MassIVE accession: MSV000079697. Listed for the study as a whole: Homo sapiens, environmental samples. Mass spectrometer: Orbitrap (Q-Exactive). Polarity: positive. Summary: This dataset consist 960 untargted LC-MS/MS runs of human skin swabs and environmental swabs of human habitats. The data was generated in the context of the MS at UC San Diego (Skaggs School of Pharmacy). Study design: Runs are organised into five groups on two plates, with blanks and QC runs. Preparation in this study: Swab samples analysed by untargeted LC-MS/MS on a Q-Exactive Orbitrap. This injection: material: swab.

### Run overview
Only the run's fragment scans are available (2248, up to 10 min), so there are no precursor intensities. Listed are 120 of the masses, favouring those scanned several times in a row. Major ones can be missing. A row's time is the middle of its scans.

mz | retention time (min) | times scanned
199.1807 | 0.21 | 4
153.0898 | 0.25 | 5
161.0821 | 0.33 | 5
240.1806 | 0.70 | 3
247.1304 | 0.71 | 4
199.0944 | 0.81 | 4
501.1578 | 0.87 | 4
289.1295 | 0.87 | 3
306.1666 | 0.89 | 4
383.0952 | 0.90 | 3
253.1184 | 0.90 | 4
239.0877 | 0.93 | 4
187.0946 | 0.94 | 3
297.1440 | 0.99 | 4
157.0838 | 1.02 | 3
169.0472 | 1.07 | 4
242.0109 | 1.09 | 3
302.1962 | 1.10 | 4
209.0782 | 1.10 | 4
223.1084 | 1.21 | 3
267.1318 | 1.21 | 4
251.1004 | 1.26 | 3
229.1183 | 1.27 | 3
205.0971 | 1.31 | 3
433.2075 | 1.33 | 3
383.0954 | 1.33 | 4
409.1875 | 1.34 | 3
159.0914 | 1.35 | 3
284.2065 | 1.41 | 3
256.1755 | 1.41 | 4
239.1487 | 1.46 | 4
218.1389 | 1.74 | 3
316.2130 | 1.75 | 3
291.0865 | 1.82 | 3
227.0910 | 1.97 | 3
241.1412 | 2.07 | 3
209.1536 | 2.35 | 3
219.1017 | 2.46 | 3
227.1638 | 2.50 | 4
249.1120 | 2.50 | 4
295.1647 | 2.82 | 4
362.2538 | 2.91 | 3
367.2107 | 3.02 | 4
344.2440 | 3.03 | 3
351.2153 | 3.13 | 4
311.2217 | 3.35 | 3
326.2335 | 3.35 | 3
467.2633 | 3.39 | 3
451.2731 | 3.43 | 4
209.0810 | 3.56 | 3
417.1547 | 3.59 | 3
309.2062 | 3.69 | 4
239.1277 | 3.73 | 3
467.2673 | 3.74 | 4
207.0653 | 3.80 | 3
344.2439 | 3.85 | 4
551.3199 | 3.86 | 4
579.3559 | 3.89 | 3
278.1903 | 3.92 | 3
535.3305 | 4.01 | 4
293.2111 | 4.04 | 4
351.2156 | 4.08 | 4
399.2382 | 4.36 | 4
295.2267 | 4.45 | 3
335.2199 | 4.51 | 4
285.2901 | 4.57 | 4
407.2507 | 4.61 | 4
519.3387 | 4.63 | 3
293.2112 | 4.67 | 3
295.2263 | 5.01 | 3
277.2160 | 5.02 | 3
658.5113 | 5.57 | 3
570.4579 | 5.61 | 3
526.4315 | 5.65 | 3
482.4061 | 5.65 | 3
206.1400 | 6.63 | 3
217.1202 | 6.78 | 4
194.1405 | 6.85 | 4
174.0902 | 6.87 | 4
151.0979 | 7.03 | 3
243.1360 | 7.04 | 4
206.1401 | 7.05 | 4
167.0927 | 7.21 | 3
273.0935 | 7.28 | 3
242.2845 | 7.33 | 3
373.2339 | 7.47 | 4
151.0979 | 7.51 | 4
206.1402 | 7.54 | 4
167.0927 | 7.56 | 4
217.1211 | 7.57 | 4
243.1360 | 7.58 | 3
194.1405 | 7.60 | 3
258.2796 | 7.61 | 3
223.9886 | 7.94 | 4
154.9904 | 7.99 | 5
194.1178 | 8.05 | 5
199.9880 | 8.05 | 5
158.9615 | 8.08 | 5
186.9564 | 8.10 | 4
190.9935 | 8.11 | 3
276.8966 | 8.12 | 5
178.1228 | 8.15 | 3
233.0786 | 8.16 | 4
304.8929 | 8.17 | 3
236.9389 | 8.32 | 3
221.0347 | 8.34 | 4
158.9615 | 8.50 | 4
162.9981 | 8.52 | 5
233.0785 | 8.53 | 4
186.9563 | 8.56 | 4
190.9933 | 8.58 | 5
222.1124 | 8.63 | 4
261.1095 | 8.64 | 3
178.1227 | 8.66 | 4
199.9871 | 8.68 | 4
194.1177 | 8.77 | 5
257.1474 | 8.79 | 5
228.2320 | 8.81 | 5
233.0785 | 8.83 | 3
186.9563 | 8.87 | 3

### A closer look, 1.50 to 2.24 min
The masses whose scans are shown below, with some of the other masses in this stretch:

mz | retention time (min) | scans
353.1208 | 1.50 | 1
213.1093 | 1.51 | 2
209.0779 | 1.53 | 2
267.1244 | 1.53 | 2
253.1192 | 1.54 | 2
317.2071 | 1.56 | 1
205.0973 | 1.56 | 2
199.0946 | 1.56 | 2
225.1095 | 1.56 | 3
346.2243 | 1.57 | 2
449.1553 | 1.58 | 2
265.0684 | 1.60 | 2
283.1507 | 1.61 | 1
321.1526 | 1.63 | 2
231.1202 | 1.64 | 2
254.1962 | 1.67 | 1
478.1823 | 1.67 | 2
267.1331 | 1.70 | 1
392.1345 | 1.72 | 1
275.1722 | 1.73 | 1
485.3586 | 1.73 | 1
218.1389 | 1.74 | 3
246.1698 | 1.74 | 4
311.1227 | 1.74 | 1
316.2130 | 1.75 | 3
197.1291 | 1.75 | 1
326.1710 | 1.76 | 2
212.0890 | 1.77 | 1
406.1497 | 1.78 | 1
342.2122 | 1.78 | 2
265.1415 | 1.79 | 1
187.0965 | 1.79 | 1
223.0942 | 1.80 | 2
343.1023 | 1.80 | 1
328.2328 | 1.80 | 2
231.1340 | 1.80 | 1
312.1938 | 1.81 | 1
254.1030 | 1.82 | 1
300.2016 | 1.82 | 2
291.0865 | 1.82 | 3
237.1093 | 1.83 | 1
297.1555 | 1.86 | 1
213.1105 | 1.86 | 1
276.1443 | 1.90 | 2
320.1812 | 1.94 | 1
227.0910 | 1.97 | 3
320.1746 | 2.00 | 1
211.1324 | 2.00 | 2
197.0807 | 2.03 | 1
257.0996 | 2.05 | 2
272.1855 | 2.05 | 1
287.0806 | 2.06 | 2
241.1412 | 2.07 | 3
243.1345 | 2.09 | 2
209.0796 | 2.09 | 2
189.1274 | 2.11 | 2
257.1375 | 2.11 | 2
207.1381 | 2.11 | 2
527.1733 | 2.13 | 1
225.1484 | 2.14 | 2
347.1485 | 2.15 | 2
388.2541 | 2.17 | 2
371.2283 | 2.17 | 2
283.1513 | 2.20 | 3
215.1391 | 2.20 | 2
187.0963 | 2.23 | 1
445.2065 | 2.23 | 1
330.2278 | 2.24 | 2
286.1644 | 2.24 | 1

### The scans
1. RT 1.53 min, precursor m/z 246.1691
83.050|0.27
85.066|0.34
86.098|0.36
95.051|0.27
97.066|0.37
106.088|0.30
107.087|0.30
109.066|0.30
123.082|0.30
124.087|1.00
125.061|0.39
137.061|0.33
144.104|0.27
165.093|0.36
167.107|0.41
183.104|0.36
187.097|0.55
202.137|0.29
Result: Ion formula probably C12H24NO4+.

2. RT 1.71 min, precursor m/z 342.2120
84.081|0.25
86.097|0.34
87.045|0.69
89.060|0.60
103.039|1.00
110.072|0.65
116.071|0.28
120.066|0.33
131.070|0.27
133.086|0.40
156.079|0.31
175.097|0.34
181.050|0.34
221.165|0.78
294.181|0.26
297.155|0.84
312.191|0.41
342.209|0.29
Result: Ion formula probably C14H32NO8+.
Fragment ions:
m/z 84.081 C5H10N+
m/z 86.097 C5H12N+
m/z 87.045 C4H7O2+
m/z 89.060 C4H9O2+
m/z 103.039 C4H7O3+
m/z 116.071 C5H10NO2+
m/z 120.066 C4H10NO3+
m/z 131.070 C6H11O3+
m/z 133.086 C6H13O3+
m/z 175.097 C8H15O4+
m/z 181.050 C9H9O4+
m/z 297.155 C12H25O8+ (loss of C2H7N)
m/z 342.209 precursor

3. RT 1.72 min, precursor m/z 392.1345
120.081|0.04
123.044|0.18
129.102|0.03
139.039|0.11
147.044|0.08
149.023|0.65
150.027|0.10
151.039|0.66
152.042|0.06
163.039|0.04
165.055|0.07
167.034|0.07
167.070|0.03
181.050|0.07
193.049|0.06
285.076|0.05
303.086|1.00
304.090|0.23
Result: C19H22NO8+; most likely C19H18O8 as [M+NH4]+. No structure assigned.
Fragment ions:
m/z 123.044 C7H7O2+
m/z 139.039 C7H7O3+
m/z 147.044 C9H7O2+
m/z 149.023 C8H5O3+
m/z 151.039 C8H7O3+
m/z 163.039 C9H7O3+
m/z 165.055 C9H9O3+
m/z 167.034 C8H7O4+
m/z 181.050 C9H9O4+
m/z 193.049 C10H9O4+ (loss of C9H13NO4)
m/z 285.076 C16H13O5+ (loss of C3H9NO3)
m/z 303.086 C16H15O6+ (loss of C3H7NO2)

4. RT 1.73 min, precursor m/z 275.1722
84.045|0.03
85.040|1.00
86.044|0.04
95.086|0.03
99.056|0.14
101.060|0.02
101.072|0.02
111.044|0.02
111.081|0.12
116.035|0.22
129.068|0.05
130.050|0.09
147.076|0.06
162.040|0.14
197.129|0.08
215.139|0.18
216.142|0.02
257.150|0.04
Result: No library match. No formula scored well. Low-mass fragments fit 147.076 C5H11N2O3+, 130.050 C5H8NO3+, 116.035 C4H6NO3+, 111.081 C7H11O+, 99.056 C4H7N2O+, 85.040 C3H5N2O+.

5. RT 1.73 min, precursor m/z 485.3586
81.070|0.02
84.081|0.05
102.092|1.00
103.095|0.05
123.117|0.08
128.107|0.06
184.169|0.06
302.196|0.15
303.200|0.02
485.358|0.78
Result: Likely CC1(C)CC(OC(=O)CCC(=O)OC2CC(C)(C)N(CCO)C(C)(C)C2)CC(C)(C)N1CCO (C26H48N2O6, [M+H]+). Likely class: Piperidines.
Fragment ions:
m/z 84.081 C5H10N+ tetrahydropyridinium (piperidine type)
m/z 102.092 C5H12NO+
m/z 123.117 C9H15+
m/z 128.107 C7H14NO+
m/z 184.169 C11H22NO+ (*C1CC(C)(C)N(CCO)C(C)(C)C1)
m/z 302.196 C15H28NO5+ (*OC(=O)CCC(=O)OC1CC(C)(C)N(CCO)C(C)(C)C1)
m/z 485.358 precursor
Chance of each structure for C26H48N2O6 [M+H]+:
CC1(C)CC(OC(=O)CCC(=O)OC2CC(C)(C)N(CCO)C(C)(C)C2)CC(C)(C)N1CCO: 0.72
CCON1C(C)(C)CC(OC(=O)CCC(=O)OC2CC(C)(C)N(OCC)C(C)(C)C2)CC1(C)C: 0.04
something else: 0.24

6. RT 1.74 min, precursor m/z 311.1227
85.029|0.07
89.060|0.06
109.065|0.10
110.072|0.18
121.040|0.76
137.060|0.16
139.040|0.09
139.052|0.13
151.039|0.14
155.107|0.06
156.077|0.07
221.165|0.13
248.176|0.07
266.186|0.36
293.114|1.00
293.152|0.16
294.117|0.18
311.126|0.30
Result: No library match. No formula scored well. Neutral losses: H2O to 293.114. Low-mass fragments fit 156.077 C6H10N3O2+, 155.107 C9H15O2+, 109.065 C7H9O+, 89.060 C4H9O2+, 85.029 C4H5O2+.

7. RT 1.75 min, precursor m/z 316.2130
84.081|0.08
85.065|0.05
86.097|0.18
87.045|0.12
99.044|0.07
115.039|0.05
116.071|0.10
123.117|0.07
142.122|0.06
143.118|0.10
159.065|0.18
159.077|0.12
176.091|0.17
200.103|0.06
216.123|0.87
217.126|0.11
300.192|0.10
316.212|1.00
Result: C16H30NO5+; most likely C16H29NO5 as [M+H]+. No structure assigned.
Fragment ions:
m/z 84.081 C5H10N+
m/z 85.065 C5H9O+
m/z 86.097 C5H12N+
m/z 87.045 C4H7O2+
m/z 99.044 C5H7O2+
m/z 115.039 C5H7O3+
m/z 116.071 C5H10NO2+
m/z 123.117 C9H15+ (loss of C7H15NO5)
m/z 142.122 C8H16NO+ (loss of C8H14O4)
m/z 159.065 C7H11O4+ (loss of C9H19NO)
m/z 176.091 C7H14NO4+ (loss of C9H16O)
m/z 216.123 C10H18NO4+ (loss of C6H12O)
m/z 316.212 precursor

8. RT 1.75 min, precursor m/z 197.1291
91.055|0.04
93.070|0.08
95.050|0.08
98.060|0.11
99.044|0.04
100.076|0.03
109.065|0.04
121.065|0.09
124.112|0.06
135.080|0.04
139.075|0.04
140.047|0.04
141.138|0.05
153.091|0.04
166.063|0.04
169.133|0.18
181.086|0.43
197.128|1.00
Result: Ion formula probably C10H17N2O2+.
Fragment ions:
m/z 91.055 C7H7+ (loss of C3H10N2O2)
m/z 93.070 C7H9+ (loss of C3H8N2O2)
m/z 95.050 C6H7O+ (loss of C4H10N2O)
m/z 98.060 C5H8NO+ (loss of C5H9NO)
m/z 99.044 C5H7O2+ (loss of C5H10N2)
m/z 100.076 C5H10NO+ (loss of C5H7NO)
m/z 109.065 C7H9O+ (loss of C3H8N2O)
m/z 121.065 C8H9O+ (loss of C2H8N2O)
m/z 124.112 C8H14N+ (loss of C2H3NO2)
m/z 135.080 C9H11O+ (loss of CH6N2O)
m/z 139.075 C8H11O2+ (loss of C2H6N2)
m/z 141.138 C8H17N2+ (loss of C2O2)
m/z 153.091 C9H13O2+ (loss of CH4N2)
m/z 169.133 C9H17N2O+ (loss of CO)
m/z 197.128 precursor

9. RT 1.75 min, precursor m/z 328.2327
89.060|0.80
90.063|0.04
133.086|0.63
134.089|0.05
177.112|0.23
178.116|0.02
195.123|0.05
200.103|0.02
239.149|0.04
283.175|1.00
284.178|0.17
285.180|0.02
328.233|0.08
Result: [M+NH4]+ of C14H30O7; best candidate, uncertain: CCOCCOCCOCCOCCOCCOCCO. Likely class: Organooxygen compounds.
Fragment ions:
m/z 89.060 C4H9O2+
m/z 133.086 C6H13O3+
m/z 177.112 C8H17O4+
m/z 195.123 C8H19O5+ (loss of C6H15NO2)
m/z 239.149 C10H23O6+ (loss of C4H11NO)
m/z 283.175 C12H27O7+ (loss of C2H7N)
m/z 328.233 precursor
Chance of each structure for C14H30O7 [M+NH4]+:
CCOCCOCCOCCOCCOCCOCCO: 0.62
something else: 0.38

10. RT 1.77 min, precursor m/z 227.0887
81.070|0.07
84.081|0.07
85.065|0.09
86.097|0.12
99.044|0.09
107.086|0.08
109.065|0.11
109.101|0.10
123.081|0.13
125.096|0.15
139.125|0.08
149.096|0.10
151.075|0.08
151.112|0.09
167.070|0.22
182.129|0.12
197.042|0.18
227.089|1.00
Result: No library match. No formula scored well. Low-mass fragments fit 125.096 C8H13O+, 99.044 C5H7O2+, 85.065 C5H9O+, 81.070 C6H9+.

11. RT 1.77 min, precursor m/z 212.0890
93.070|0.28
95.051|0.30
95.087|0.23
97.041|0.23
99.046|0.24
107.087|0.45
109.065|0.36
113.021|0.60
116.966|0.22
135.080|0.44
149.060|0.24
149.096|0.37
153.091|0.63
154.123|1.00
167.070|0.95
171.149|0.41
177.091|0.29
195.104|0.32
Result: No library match. No formula scored well.

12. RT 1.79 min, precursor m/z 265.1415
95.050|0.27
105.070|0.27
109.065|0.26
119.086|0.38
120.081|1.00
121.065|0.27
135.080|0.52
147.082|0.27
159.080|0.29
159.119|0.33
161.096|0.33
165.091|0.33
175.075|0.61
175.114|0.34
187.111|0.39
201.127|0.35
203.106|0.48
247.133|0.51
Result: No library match. No formula scored well. Low-mass fragments fit 135.080 C9H11O+, 120.081 C8H10N+, 109.065 C7H9O+, 95.050 C6H7O+.

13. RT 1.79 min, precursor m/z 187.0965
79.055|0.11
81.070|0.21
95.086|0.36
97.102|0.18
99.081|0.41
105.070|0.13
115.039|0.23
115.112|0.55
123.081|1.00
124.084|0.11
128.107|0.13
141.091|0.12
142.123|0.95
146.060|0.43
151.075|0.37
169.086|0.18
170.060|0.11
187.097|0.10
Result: C9H15O4+; most likely C9H14O4 as [M+H]+. No structure assigned. A better scan would help confirm this.
Fragment ions:
m/z 79.055 C6H7+ (loss of C3H8O4)
m/z 81.070 C6H9+ (loss of C3H6O4)
m/z 95.086 C7H11+ (loss of C2H4O4)
m/z 97.102 C7H13+ (loss of C2H2O4)
m/z 99.081 C6H11O+ (loss of C3H4O3)
m/z 105.070 C8H9+
m/z 115.039 C5H7O3+ (loss of C4H8O)
m/z 115.112 C7H15O+ (loss of C2O3)
m/z 123.081 C8H11O+ (loss of CH2O2 + H2O)
m/z 141.091 C8H13O2+ (loss of CH2O2)
m/z 151.075 C9H11O2+ (loss of 2 H2O)
m/z 169.086 C9H13O3+ (loss of H2O)
m/z 187.097 precursor

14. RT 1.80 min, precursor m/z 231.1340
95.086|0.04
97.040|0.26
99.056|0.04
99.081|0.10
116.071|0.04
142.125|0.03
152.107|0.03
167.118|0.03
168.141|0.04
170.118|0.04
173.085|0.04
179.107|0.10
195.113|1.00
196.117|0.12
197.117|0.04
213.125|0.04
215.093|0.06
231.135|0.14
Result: The ion is C10H19N2O4+. This ion alone may not settle the call.
Fragment ions:
m/z 97.040 C4H5N2O+ (loss of C6H14O3)
m/z 99.081 C6H11O+ (loss of C4H8N2O3)
m/z 195.113 C10H15N2O2+ (loss of 2 H2O)
m/z 231.135 precursor

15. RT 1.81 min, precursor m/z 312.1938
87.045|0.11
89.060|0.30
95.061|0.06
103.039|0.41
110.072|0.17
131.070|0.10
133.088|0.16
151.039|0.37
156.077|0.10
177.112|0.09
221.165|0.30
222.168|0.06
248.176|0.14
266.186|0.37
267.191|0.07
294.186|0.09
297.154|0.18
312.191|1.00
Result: C15H26N3O4+; most likely C15H25N3O4 as [M+H]+. No structure assigned. Likely class: Carboxylic acids and derivatives.
Fragment ions:
m/z 87.045 C4H7O2+
m/z 95.061 C5H7N2+
m/z 103.039 C4H7O3+
m/z 110.072 C5H8N3+
m/z 131.070 C6H11O3+ (loss of C9H15N3O)
m/z 151.039 C8H7O3+ (loss of C7H19N3O)
m/z 156.077 C6H10N3O2+ (loss of C9H16O2)
m/z 221.165 C13H21N2O+ (loss of C2H5NO3)
m/z 248.176 C14H22N3O+ (loss of CH2O2 + H2O)
m/z 266.186 C14H24N3O2+ (loss of CH2O2)
m/z 312.191 precursor

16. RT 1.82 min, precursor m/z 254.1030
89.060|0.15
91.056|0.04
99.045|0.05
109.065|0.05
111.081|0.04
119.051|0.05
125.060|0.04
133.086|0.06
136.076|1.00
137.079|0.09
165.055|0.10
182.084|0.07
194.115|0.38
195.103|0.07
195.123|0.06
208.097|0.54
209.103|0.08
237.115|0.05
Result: Likely N-Lactoyl-tyrosine (N-Lac-Tyr), CC(O)C(=O)NC(Cc1ccc(O)cc1)C(=O)O (C12H15NO5, [M+H]+). Likely class: Carboxylic acids and derivatives.
Fragment ions:
m/z 89.060 C4H9O2+ (loss of C8H7NO3)
m/z 99.045 C5H7O2+ (loss of C7H9NO3)
m/z 109.065 C7H9O+ (*Cc1ccc(O)cc1)
m/z 133.086 C6H13O3+ (loss of C6H3NO2)
m/z 136.076 C8H10NO+ tyrosine immonium
m/z 165.055 C9H9O3+ (*C(Cc1ccc(O)cc1)C(=O)O)
m/z 208.097 C11H14NO3+ (loss of CH2O2)
Chance of each structure for C12H15NO5 [M+H]+:
N-Lactoyl-tyrosine (N-Lac-Tyr), CC(O)C(=O)NC(Cc1ccc(O)cc1)C(=O)O: 0.82
something else: 0.18

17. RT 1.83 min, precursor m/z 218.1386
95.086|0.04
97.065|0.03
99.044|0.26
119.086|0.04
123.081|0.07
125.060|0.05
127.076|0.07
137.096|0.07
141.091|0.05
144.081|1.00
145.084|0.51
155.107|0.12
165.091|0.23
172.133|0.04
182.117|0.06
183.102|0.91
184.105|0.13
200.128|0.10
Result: C10H20NO4+; most likely C10H16O4 as [M+NH4]+. No structure assigned.

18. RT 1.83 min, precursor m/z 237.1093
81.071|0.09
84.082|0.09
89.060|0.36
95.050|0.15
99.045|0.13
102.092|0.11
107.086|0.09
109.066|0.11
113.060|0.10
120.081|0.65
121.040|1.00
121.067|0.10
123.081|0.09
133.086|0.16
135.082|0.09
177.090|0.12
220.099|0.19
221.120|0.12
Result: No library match. No formula scored well. Low-mass fragments fit 133.086 C6H13O3+, 123.081 C8H11O+, 113.060 C6H9O2+, 107.086 C8H11+, 102.092 C5H12NO+, 99.045 C5H7O2+, 95.050 C6H7O+, 89.060 C4H9O2+, 81.071 C6H9+.

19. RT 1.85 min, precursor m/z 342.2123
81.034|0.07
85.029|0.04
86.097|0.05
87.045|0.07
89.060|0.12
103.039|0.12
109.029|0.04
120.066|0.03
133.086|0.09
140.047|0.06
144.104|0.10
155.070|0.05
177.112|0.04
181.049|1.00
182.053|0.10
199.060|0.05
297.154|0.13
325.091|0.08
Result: Ion formula probably C14H32NO8+.
Fragment ions:
m/z 81.034 C5H5O+
m/z 85.029 C4H5O2+
m/z 87.045 C4H7O2+
m/z 89.060 C4H9O2+
m/z 103.039 C4H7O3+
m/z 133.086 C6H13O3+
m/z 155.070 C8H11O3+
m/z 177.112 C8H17O4+ (loss of C6H15NO4)
m/z 181.049 C9H9O4+
m/z 297.154 C12H25O8+ (loss of C2H7N)

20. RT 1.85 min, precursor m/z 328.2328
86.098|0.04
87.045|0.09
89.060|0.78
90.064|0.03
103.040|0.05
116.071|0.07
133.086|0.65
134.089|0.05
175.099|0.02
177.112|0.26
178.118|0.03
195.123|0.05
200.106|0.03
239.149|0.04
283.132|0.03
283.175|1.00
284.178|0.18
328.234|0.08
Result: [M+NH4]+ of C14H30O7; best candidate, uncertain: CCOCCOCCOCCOCCOCCOCCO.
Fragment ions:
m/z 87.045 C4H7O2+
m/z 89.060 C4H9O2+
m/z 103.040 C4H7O3+
m/z 133.086 C6H13O3+
m/z 177.112 C8H17O4+
m/z 195.123 C8H19O5+ (loss of C6H15NO2)
m/z 239.149 C10H23O6+ (loss of C4H11NO)
m/z 283.175 C12H27O7+ (loss of C2H7N)
m/z 328.234 precursor
Chance of each structure for C14H30O7 [M+NH4]+:
CCOCCOCCOCCOCCOCCOCCO: 0.61
something else: 0.39

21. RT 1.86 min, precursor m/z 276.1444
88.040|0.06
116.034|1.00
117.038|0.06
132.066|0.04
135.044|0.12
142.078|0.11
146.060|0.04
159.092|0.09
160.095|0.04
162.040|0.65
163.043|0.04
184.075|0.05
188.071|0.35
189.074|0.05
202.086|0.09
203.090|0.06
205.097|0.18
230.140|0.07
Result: Ion formula probably C12H22NO6+.
Fragment ions:
m/z 88.040 C3H6NO2+ (loss of C9H16O4)
m/z 116.034 C4H6NO3+ (loss of C8H16O3)
m/z 132.066 C5H10NO3+ (loss of C7H12O3)
m/z 135.044 C8H7O2+
m/z 142.078 C11H10+•
m/z 146.060 C9H8NO+
m/z 162.040 C5H8NO5+ (loss of C7H14O)
m/z 188.071 C11H10NO2+
m/z 230.140 C11H20NO4+ (loss of CH2O2)

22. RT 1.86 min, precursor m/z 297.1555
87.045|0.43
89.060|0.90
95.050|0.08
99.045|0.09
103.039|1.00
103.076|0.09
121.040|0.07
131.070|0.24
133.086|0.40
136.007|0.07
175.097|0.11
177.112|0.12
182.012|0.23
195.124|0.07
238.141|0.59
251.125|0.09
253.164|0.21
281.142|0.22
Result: Reads as magnesium adduct ion (MgC17H23NO2+).

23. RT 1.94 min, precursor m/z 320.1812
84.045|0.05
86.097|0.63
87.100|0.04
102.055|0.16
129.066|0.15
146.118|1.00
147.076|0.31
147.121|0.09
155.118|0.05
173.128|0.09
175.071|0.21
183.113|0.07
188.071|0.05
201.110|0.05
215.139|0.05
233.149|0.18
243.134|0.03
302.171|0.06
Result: C13H26N3O6+; most likely C13H25N3O6 as [M+H]+. No structure assigned.
Fragment ions:
m/z 84.045 C4H6NO+
m/z 86.097 C5H12N+
m/z 102.055 C4H8NO2+
m/z 129.066 C5H9N2O2+ (loss of C8H17NO4)
m/z 146.118 C7H16NO2+ (loss of C6H10N2O4)
m/z 147.076 C5H11N2O3+ (loss of C8H15NO3)
m/z 155.118 C8H15N2O+ (loss of C5H11NO5)
m/z 173.128 C8H17N2O2+ (loss of C5H9NO4)
m/z 175.071 C6H11N2O4+ (loss of C7H15NO2)
m/z 183.113 C9H15N2O2+ (loss of C4H11NO4)
m/z 188.071 C11H10NO2+
m/z 215.139 C10H19N2O3+ (loss of C3H7NO3)
m/z 233.149 C10H21N2O4+ (loss of C3H5NO2)
m/z 302.171 C13H24N3O5+ (loss of H2O)
Chance of each structure for C13H25N3O6 [M+H]+:
COC(=O)C(CC(C)C)NC(=O)C(CO)NC(=O)C(N)CO (in silico): 0.19
CCC(C)C(NC(=O)C(CO)NC(=O)C(N)CO)C(=O)OC (in silico): 0.03
something else: 0.78

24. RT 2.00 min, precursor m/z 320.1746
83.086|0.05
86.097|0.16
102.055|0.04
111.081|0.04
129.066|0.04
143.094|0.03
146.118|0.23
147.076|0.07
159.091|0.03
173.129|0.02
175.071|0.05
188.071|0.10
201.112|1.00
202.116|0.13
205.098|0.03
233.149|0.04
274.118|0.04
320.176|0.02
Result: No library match. No formula scored well. Low-mass fragments fit 147.076 C5H11N2O3+, 146.118 C7H16NO2+, 86.097 C5H12N+, 83.086 C6H11+.

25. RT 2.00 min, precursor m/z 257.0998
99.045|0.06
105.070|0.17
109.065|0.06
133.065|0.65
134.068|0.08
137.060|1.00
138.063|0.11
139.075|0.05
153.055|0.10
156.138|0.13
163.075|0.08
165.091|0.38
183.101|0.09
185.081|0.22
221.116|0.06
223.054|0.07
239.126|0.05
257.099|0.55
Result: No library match. No formula scored well. Low-mass fragments fit 105.070 C8H9+, 99.045 C5H7O2+.

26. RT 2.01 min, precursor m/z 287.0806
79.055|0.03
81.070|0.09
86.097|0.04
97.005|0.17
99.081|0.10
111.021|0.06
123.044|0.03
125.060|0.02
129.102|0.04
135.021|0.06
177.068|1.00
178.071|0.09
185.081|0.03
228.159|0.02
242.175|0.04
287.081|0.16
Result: Tentatively CCC1(COP(C)(=O)OC)COP(C)(=O)OC1 or a related isomer (C9H20O6P2, [M+H]+).
Fragment ions:
m/z 81.070 C6H9+
m/z 97.005 CH6O3P+ (loss of C8H15O3P)
m/z 99.081 C6H11O+ (loss of C3H10O5P2)
m/z 111.021 C2H8O3P+ (loss of C7H13O3P)
m/z 135.021 C4H8O3P+ (loss of C5H13O3P)
m/z 177.068 C7H14O3P+ (loss of C2H7O3P)
m/z 287.081 precursor
Chance of each structure for C9H20O6P2 [M+H]+:
CCC1(COP(C)(=O)OC)COP(C)(=O)OC1: 0.38
COP1(=O)OC(C)(P(=O)(OC)OC)CC1(C)C: 0.06
something else: 0.56

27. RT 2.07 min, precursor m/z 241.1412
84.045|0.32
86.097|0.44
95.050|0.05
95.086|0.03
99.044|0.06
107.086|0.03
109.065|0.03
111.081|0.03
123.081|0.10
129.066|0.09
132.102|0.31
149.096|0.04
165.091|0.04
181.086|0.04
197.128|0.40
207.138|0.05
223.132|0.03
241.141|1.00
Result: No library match. No formula scored well. Low-mass fragments fit 132.102 C6H14NO2+, 86.097 C5H12N+.

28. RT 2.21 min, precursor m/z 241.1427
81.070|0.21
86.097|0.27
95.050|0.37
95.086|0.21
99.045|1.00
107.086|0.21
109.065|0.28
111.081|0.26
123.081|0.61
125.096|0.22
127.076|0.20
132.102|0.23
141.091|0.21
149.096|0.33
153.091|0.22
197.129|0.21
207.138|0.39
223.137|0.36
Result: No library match. No formula scored well. Neutral losses: C6H10O4 to 95.086. Low-mass fragments fit 149.096 C10H13O+, 141.091 C8H13O2+, 132.102 C6H14NO2+, 127.076 C7H11O2+, 125.096 C8H13O+, 123.081 C8H11O+, 111.081 C7H11O+, 109.065 C7H9O+, 107.086 C8H11+, 99.045 C5H7O2+, 95.086 C7H11+, 95.050 C6H7O+, 86.097 C5H12N+, 81.070 C6H9+.

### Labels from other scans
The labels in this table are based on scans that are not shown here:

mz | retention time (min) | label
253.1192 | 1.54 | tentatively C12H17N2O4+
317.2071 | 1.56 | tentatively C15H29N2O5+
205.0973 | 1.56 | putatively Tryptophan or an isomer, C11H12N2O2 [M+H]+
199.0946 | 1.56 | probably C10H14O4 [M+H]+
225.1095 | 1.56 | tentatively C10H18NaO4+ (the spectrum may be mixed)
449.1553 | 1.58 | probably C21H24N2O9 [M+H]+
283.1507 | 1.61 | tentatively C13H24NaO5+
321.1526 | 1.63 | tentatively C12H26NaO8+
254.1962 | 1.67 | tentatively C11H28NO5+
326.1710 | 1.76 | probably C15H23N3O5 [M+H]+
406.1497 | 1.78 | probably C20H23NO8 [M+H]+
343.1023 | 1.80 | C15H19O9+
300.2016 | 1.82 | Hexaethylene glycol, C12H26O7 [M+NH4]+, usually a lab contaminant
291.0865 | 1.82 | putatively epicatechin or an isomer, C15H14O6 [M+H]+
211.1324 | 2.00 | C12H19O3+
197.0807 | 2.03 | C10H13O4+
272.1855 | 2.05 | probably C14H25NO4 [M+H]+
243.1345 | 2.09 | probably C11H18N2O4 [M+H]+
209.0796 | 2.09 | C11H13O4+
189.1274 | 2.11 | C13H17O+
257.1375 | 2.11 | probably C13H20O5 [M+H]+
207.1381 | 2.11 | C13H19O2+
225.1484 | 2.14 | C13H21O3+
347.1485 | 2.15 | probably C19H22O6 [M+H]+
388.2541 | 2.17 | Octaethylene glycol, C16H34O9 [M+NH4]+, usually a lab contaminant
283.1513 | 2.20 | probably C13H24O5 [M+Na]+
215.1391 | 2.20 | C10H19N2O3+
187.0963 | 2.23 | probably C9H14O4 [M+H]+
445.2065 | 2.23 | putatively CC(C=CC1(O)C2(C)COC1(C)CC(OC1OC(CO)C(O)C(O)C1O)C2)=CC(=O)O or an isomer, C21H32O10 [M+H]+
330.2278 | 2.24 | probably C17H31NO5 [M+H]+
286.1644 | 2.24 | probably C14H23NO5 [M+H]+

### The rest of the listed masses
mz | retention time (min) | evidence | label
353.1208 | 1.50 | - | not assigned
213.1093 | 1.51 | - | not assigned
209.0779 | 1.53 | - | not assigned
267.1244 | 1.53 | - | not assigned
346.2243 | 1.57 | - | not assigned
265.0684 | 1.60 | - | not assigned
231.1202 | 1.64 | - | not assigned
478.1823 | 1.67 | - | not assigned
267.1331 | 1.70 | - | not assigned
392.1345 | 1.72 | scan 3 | probably C19H18O8 [M+NH4]+
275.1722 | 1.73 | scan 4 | not assigned
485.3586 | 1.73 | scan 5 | likely CC1(C)CC(OC(=O)CCC(=O)OC2CC(C)(C)N(CCO)C(C)(C)C2)CC(C)(C)N1CCO, C26H48N2O6 [M+H]+, usually a lab contaminant
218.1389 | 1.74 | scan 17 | probably C10H16O4 [M+NH4]+
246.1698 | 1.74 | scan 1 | tentatively C12H24NO4+
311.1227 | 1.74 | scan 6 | not assigned
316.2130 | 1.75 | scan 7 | probably C16H29NO5 [M+H]+
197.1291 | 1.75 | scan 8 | tentatively C10H17N2O2+
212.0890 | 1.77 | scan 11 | not assigned
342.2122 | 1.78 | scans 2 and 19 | tentatively C14H32NO8+
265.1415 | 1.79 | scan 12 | not assigned
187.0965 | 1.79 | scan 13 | probably C9H14O4 [M+H]+
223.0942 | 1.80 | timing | probably [M+Na]+ of the molecule that gives 218.1389 (C10H16O4)
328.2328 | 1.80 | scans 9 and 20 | tentatively CCOCCOCCOCCOCCOCCOCCO, C14H30O7 [M+NH4]+, usually a lab contaminant
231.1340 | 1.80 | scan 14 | probably C10H19N2O4+
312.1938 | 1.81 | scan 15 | probably C15H25N3O4 [M+H]+
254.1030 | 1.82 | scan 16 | likely N-Lactoyl-tyrosine (N-Lac-Tyr), C12H15NO5 [M+H]+
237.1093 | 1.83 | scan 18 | not assigned
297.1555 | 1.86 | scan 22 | probably a magnesium adduct ion
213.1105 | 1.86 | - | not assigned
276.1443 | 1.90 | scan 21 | tentatively C12H22NO6+
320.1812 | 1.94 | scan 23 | probably C13H25N3O6 [M+H]+
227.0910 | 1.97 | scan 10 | not assigned
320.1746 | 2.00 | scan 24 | not assigned
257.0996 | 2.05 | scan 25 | not assigned
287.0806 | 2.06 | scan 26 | tentatively CCC1(COP(C)(=O)OC)COP(C)(=O)OC1 or an isomer, C9H20O6P2 [M+H]+, usually a lab contaminant
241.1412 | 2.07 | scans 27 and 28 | not assigned
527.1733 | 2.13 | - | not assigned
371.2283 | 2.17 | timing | probably [M+H]+ of the molecule that gives 388.2541 (Octaethylene glycol), usually a lab contaminant

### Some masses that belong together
- At 1.74 min, 2 masses probably come from one molecule, C10H16O4: 218.1389 [M+NH4]+ and 223.0942 [M+Na]+.
- At 2.17 min, 2 masses probably come from one molecule, Octaethylene glycol (C16H34O9), usually a lab contaminant: 388.2541 [M+NH4]+ and 371.2283 [M+H]+.